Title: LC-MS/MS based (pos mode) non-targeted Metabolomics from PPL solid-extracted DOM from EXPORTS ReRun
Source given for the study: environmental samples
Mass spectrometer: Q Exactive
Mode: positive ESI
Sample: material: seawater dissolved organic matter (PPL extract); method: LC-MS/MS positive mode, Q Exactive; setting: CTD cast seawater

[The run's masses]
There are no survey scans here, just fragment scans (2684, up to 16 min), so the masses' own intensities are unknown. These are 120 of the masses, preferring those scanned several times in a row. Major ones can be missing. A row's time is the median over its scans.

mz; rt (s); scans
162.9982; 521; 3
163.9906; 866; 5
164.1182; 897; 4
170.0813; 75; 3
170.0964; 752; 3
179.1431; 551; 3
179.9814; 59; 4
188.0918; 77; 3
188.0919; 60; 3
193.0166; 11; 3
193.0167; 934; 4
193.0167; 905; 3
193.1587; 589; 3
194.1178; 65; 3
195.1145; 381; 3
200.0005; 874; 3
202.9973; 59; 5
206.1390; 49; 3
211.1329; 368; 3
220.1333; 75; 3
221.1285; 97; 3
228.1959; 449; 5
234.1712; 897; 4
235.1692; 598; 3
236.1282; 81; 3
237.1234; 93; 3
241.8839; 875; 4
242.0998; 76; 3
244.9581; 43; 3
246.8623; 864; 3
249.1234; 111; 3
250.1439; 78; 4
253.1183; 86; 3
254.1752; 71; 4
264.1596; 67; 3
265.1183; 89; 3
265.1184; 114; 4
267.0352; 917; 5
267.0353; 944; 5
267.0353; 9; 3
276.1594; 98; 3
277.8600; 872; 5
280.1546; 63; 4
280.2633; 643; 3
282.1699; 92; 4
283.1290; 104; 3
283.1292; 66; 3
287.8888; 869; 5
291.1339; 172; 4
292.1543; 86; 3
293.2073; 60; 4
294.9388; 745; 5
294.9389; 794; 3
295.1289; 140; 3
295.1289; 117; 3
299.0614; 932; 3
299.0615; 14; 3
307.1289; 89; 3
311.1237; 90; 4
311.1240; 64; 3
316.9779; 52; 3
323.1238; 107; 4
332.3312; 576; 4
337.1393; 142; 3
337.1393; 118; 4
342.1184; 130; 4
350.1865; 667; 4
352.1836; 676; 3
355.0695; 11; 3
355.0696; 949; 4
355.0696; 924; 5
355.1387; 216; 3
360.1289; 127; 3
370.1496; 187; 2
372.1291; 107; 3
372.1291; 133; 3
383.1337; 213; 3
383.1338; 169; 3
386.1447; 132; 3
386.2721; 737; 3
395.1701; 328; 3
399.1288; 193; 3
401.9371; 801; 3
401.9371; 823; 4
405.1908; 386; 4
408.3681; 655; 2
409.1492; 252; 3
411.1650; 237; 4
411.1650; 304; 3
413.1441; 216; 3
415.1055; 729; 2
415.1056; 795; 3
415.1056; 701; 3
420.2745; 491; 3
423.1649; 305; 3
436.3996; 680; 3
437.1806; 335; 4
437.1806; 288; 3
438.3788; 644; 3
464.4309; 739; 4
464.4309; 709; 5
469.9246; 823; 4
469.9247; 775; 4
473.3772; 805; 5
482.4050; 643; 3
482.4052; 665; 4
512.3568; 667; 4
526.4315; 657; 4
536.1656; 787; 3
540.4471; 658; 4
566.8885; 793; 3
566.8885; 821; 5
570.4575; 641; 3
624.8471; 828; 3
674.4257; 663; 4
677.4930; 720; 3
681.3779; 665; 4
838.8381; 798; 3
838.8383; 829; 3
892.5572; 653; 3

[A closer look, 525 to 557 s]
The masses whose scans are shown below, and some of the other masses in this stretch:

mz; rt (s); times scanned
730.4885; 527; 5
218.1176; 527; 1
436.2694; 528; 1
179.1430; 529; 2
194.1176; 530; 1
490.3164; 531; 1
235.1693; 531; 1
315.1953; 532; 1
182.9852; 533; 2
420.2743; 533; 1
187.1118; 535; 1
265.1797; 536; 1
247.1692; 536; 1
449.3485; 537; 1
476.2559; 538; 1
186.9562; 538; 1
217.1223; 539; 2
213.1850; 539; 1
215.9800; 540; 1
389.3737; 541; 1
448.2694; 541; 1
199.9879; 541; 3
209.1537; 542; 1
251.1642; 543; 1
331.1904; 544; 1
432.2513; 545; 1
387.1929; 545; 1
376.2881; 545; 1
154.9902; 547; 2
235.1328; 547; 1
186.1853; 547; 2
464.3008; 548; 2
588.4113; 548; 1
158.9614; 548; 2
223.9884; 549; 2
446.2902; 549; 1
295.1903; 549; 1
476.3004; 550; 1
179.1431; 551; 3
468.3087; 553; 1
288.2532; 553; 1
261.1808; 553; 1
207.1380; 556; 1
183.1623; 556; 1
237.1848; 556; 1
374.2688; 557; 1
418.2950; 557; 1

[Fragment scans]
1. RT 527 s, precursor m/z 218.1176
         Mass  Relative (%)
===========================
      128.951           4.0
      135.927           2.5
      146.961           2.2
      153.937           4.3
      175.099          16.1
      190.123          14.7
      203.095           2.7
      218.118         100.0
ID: Ion formula C13H16NO2+; adduct and structure open. (p = 0.98).
Structure candidates for C13H15NO2 [M+H]+, most likely first:
  7-methoxy-1,2,4-trimethylindole-3-carbaldehyde, COc1ccc(C)c2c(C=O)c(C)n(C)c12, p=6%
  5-methoxy-1,2,7-trimethylindole-3-carbaldehyde, COc1cc(C)c2c(c1)c(C=O)c(C)n2C, p=4%
  other, p=90%
Assigned peaks:
  m/z 175.099 C11H13NO+•
  m/z 190.123 C12H16NO+ loss of CO
  m/z 203.095 C12H13NO2+•
  m/z 218.118 C13H16NO2+ precursor

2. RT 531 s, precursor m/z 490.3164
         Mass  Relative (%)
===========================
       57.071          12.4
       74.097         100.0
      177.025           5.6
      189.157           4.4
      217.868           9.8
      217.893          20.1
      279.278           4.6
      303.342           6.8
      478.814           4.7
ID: Tentative composition C28H44NO6+. This scan alone may not settle the call. (p = 0.76).
Assigned peaks:
  m/z 57.071 C4H9+
  m/z 74.097 C4H12N+

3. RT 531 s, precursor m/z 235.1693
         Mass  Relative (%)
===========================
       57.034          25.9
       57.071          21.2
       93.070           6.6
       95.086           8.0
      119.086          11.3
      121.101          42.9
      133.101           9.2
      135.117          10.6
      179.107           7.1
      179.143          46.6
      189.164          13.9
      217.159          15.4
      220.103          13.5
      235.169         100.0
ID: Ion C15H23O2+, likely [M+H]+ of C15H22O2; structure open. (p = 0.88).
Assigned peaks:
  m/z 57.034 C3H5O+ loss of C12H18O
  m/z 57.071 C4H9+ loss of C11H14O2
  m/z 93.070 C7H9+ loss of C8H14O2
  m/z 95.086 C7H11+ loss of C8H12O2
  m/z 119.086 C9H11+ loss of C6H12O2
  m/z 121.101 C9H13+ loss of C6H10O2
  m/z 133.101 C10H13+ loss of C5H10O2
  m/z 135.117 C10H15+ loss of C5H8O2
  m/z 179.107 C11H15O2+ loss of C4H8
  m/z 179.143 C12H19O+ loss of C3H4O
  m/z 189.164 C14H21+ loss of CH2O2
  m/z 217.159 C15H21O+ loss of H2O
  m/z 235.169 C15H23O2+ precursor

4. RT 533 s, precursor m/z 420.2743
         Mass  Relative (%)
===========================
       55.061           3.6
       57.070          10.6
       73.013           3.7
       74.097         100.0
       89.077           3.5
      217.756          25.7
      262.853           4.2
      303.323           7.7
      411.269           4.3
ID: Tentative composition C24H38NO5+. This scan alone may not settle the call. (p = 0.78).
Assigned peaks:
  m/z 57.070 C4H9+
  m/z 74.097 C4H12N+

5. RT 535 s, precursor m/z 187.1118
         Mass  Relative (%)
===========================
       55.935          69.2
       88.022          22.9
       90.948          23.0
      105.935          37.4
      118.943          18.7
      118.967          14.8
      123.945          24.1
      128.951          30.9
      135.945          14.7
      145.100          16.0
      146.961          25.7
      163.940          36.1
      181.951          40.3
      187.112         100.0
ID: Ion formula C13H15O+; adduct and structure open. This ion alone may not settle the call. Much of the strong signal is not assigned to this ion.

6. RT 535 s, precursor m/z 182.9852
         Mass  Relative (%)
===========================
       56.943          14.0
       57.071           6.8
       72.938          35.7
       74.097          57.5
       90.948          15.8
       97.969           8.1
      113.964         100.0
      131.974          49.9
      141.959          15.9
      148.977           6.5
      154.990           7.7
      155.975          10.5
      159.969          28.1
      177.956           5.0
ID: Likely inorganic or metal-containing ion. (p = 0.80)

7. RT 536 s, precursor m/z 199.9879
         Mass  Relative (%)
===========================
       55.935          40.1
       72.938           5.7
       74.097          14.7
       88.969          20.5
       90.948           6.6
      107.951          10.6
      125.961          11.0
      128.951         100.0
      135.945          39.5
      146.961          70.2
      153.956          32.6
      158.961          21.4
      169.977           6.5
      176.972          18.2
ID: Likely inorganic or metal-containing ion. (p = 0.80)

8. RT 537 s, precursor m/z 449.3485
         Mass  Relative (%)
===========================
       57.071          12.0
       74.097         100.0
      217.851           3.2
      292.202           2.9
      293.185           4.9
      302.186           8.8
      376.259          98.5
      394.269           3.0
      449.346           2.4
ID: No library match. No confident formula. By mass alone: 74.097 C4H12N+, 57.071 C4H9+.

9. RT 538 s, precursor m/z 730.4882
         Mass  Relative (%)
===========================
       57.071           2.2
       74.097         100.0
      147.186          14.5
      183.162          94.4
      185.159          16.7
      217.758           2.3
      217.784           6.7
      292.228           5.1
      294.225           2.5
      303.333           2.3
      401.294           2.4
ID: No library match. Tentative formulas, best first: C42H68NO9+ 0.34. By mass alone: 74.097 C4H12N+.

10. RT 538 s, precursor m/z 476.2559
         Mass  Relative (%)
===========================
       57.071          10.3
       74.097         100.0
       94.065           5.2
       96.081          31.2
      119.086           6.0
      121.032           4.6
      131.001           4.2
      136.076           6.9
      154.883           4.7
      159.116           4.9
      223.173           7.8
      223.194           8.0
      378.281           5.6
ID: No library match. No confident formula. By mass alone: 136.076 C8H10NO+, 119.086 C9H11+, 96.081 C6H10N+, 94.065 C6H8N+, 74.097 C4H12N+.

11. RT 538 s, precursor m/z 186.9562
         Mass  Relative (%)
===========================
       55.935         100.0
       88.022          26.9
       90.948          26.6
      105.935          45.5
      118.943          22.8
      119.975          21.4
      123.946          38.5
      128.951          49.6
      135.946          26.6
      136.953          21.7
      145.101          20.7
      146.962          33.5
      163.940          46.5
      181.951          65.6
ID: Likely inorganic or metal-containing ion. (p = 0.80)

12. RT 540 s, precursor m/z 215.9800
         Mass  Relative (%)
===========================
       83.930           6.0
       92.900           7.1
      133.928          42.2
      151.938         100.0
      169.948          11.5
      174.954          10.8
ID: Likely inorganic or metal-containing ion. (p = 0.80)

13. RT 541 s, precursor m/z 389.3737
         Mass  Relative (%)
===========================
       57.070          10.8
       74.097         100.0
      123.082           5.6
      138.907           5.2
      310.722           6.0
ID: Tentative composition C22H49N2O3+. (p = 0.68).
Assigned peaks:
  m/z 57.070 C4H9+
  m/z 74.097 C4H12N+

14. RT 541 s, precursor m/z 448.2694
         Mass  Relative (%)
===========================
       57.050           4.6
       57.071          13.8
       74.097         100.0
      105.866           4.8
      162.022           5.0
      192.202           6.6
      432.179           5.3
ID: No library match. Tentative formulas, best first: C25H38NO6+ 0.20. By mass alone: 74.097 C4H12N+.

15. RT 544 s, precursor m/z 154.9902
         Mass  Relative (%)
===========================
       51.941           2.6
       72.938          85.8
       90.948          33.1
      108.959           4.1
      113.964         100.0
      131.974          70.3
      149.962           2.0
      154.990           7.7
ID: Likely inorganic or metal-containing ion. (p = 0.80)

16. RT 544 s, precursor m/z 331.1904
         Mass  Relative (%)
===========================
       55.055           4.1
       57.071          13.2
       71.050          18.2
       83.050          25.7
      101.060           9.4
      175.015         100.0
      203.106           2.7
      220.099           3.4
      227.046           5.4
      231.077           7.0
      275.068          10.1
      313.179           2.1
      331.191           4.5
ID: Tentative composition C20H27O4+. Much of the strong signal is not assigned to this ion.

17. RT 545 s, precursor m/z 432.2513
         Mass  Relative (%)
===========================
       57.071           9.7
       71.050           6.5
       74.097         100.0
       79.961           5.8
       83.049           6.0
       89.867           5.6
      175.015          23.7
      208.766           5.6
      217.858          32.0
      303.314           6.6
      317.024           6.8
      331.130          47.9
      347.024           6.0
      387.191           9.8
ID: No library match. No confident formula. By mass alone: 83.049 C5H7O+, 74.097 C4H12N+.

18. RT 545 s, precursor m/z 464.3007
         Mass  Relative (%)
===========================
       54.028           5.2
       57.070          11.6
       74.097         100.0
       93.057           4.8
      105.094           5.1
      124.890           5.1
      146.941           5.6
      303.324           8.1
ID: Tentative composition C26H42NO6+. This scan alone may not settle the call. (p = 0.86).
Assigned peaks:
  m/z 57.070 C4H9+

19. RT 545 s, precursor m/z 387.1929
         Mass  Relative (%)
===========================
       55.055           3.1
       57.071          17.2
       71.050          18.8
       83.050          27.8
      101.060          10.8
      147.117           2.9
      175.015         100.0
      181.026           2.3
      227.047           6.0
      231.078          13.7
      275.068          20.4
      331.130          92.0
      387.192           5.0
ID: Tentative composition C21H27N2O5+. (p = 0.75).
Assigned peaks:
  m/z 57.071 C4H9+
  m/z 71.050 C4H7O+
  m/z 83.050 C5H7O+
  m/z 101.060 C5H9O2+
  m/z 231.078 C12H11N2O3+ loss of C9H16O2
  m/z 275.068 C13H11N2O5+ loss of C8H16
  m/z 331.130 C17H19N2O5+ loss of C4H8
  m/z 387.192 C21H27N2O5+ precursor

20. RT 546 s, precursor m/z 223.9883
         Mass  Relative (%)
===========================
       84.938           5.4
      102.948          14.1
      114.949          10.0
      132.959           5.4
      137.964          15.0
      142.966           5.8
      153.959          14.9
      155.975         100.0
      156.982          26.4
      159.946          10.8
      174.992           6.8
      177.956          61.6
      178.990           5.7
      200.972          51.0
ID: Likely inorganic or metal-containing ion. (p = 0.80)

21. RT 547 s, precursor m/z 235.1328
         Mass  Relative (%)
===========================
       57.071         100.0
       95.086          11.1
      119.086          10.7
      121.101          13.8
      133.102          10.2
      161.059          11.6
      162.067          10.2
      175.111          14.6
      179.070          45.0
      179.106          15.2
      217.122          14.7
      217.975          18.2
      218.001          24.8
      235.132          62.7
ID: Ion C14H19O3+, likely [M+H]+ of C14H18O3; structure open. (p = 0.84).
Assigned peaks:
  m/z 57.071 C4H9+ loss of C10H10O3
  m/z 95.086 C7H11+ loss of C7H8O3
  m/z 119.086 C9H11+ loss of C5H8O3
  m/z 121.101 C9H13+ loss of C5H6O3
  m/z 133.102 C10H13+ loss of C4H6O3
  m/z 175.111 C12H15O+ loss of C2H4O2
  m/z 179.070 C10H11O3+ loss of C4H8
  m/z 217.122 C14H17O2+ loss of H2O
  m/z 235.132 C14H19O3+ precursor

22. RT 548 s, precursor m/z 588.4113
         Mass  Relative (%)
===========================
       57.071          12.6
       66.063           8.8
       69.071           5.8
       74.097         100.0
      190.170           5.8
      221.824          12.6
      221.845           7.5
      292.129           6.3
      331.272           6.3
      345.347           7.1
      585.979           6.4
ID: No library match. No confident formula. By mass alone: 74.097 C4H12N+, 69.071 C5H9+.

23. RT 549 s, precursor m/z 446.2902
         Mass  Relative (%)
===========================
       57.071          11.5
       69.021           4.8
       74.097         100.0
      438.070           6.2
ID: Tentative composition C26H40NO5+. This ion alone may not settle the call. (p = 0.88).
Assigned peaks:
  m/z 57.071 C4H9+
  m/z 74.097 C4H12N+

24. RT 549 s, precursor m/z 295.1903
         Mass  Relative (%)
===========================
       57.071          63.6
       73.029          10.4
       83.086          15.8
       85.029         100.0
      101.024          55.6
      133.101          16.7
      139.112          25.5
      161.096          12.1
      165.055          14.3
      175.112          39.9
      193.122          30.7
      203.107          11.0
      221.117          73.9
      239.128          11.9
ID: Ion C17H27O4+, likely [M+H]+ of C17H26O4; structure open. (p = 0.87).
Assigned peaks:
  m/z 57.071 C4H9+
  m/z 73.029 C3H5O2+
  m/z 83.086 C6H11+
  m/z 85.029 C4H5O2+
  m/z 101.024 C4H5O3+ loss of C13H22O
  m/z 133.101 C10H13+ loss of C7H14O4
  m/z 139.112 C9H15O+ loss of C8H12O3
  m/z 161.096 C11H13O+ loss of C6H14O3
  m/z 165.055 C9H9O3+ loss of C8H18O
  m/z 175.112 C12H15O+ loss of C5H12O3
  m/z 193.122 C12H17O2+ loss of C5H10O2
  m/z 221.117 C13H17O3+ loss of C4H10O
  m/z 239.128 C13H19O4+ loss of C4H8

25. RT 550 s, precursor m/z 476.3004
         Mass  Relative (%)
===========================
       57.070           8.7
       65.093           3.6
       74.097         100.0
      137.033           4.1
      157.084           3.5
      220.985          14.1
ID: Tentative composition C27H42NO6+. (p = 0.78).
Assigned peaks:
  m/z 57.070 C4H9+

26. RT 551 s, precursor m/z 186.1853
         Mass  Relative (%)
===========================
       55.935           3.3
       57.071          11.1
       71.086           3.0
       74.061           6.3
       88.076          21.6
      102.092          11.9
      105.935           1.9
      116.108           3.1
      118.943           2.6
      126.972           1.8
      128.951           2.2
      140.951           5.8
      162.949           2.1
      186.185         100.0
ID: [M+H]+ of C11H23NO; probably undecanamide, CCCCCCCCCCC(N)=O or a near isomer. (p = 0.71). Likely class: Fatty Acyls.
Assigned peaks:
  m/z 57.071 C4H9+ loss of C7H15NO
  m/z 71.086 C5H11+ loss of C6H13NO
  m/z 74.061 C3H8NO+ loss of C8H16
  m/z 88.076 C4H10NO+ loss of C7H14
  m/z 102.092 C5H12NO+ loss of C6H12
  m/z 116.108 C6H14NO+ loss of C5H10
  m/z 186.185 C11H24NO+ precursor

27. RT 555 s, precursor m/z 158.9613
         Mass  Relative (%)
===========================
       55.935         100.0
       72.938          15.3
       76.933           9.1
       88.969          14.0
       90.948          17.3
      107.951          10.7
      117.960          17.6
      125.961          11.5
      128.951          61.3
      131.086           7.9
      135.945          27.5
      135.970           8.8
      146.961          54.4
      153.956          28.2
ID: Likely salt cluster ion. (p = 0.80)

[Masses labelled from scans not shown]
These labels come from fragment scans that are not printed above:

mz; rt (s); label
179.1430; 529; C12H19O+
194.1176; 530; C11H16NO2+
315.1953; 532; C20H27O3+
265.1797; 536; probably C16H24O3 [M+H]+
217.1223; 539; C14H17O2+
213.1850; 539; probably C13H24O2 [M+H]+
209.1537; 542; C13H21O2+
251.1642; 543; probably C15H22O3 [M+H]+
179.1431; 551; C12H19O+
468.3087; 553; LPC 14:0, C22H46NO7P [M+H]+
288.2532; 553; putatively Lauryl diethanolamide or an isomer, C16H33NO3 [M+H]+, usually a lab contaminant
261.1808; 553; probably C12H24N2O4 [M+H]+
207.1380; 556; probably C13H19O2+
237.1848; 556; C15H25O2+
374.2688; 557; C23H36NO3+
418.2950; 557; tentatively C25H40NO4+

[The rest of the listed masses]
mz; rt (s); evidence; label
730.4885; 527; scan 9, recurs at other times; not assigned (perhaps background, or a peak's tail)
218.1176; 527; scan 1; C13H16NO2+
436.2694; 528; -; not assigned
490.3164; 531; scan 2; tentatively C28H44NO6+
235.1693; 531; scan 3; probably C15H22O2 [M+H]+
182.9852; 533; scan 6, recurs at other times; probably an inorganic or metal-containing ion (perhaps background, or a peak's tail)
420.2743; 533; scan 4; tentatively C24H38NO5+
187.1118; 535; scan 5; probably C13H15O+ (the spectrum may be mixed)
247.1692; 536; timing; probably [M+H-H2O]+ of the molecule that gives 265.1797 (C16H24O3)
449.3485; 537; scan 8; not assigned
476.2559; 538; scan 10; not assigned
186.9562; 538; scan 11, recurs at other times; probably an inorganic or metal-containing ion (perhaps background, or a peak's tail)
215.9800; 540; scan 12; probably an inorganic or metal-containing ion
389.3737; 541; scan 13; tentatively C22H49N2O3+
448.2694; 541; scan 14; not assigned
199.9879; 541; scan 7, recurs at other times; probably an inorganic or metal-containing ion (perhaps background, or a peak's tail)
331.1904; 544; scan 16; tentatively C20H27O4+ (the spectrum may be mixed)
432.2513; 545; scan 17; not assigned
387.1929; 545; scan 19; tentatively C21H27N2O5+
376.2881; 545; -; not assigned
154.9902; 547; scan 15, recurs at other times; probably an inorganic or metal-containing ion (perhaps background, or a peak's tail)
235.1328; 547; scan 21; probably C14H18O3 [M+H]+
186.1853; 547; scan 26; likely undecanamide or an isomer, C11H23NO [M+H]+
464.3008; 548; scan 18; tentatively C26H42NO6+
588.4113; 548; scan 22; not assigned
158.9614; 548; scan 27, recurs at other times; probably a salt cluster ion (perhaps background, or a peak's tail)
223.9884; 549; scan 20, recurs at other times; probably an inorganic or metal-containing ion (perhaps background, or a peak's tail)
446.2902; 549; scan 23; tentatively C26H40NO5+
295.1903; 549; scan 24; probably C17H26O4 [M+H]+
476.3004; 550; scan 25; tentatively C27H42NO6+
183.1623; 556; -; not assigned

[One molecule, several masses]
- At 536 s, 2 masses probably come from one molecule, C16H24O3: 265.1797 [M+H]+ and 247.1692 [M+H-H2O]+.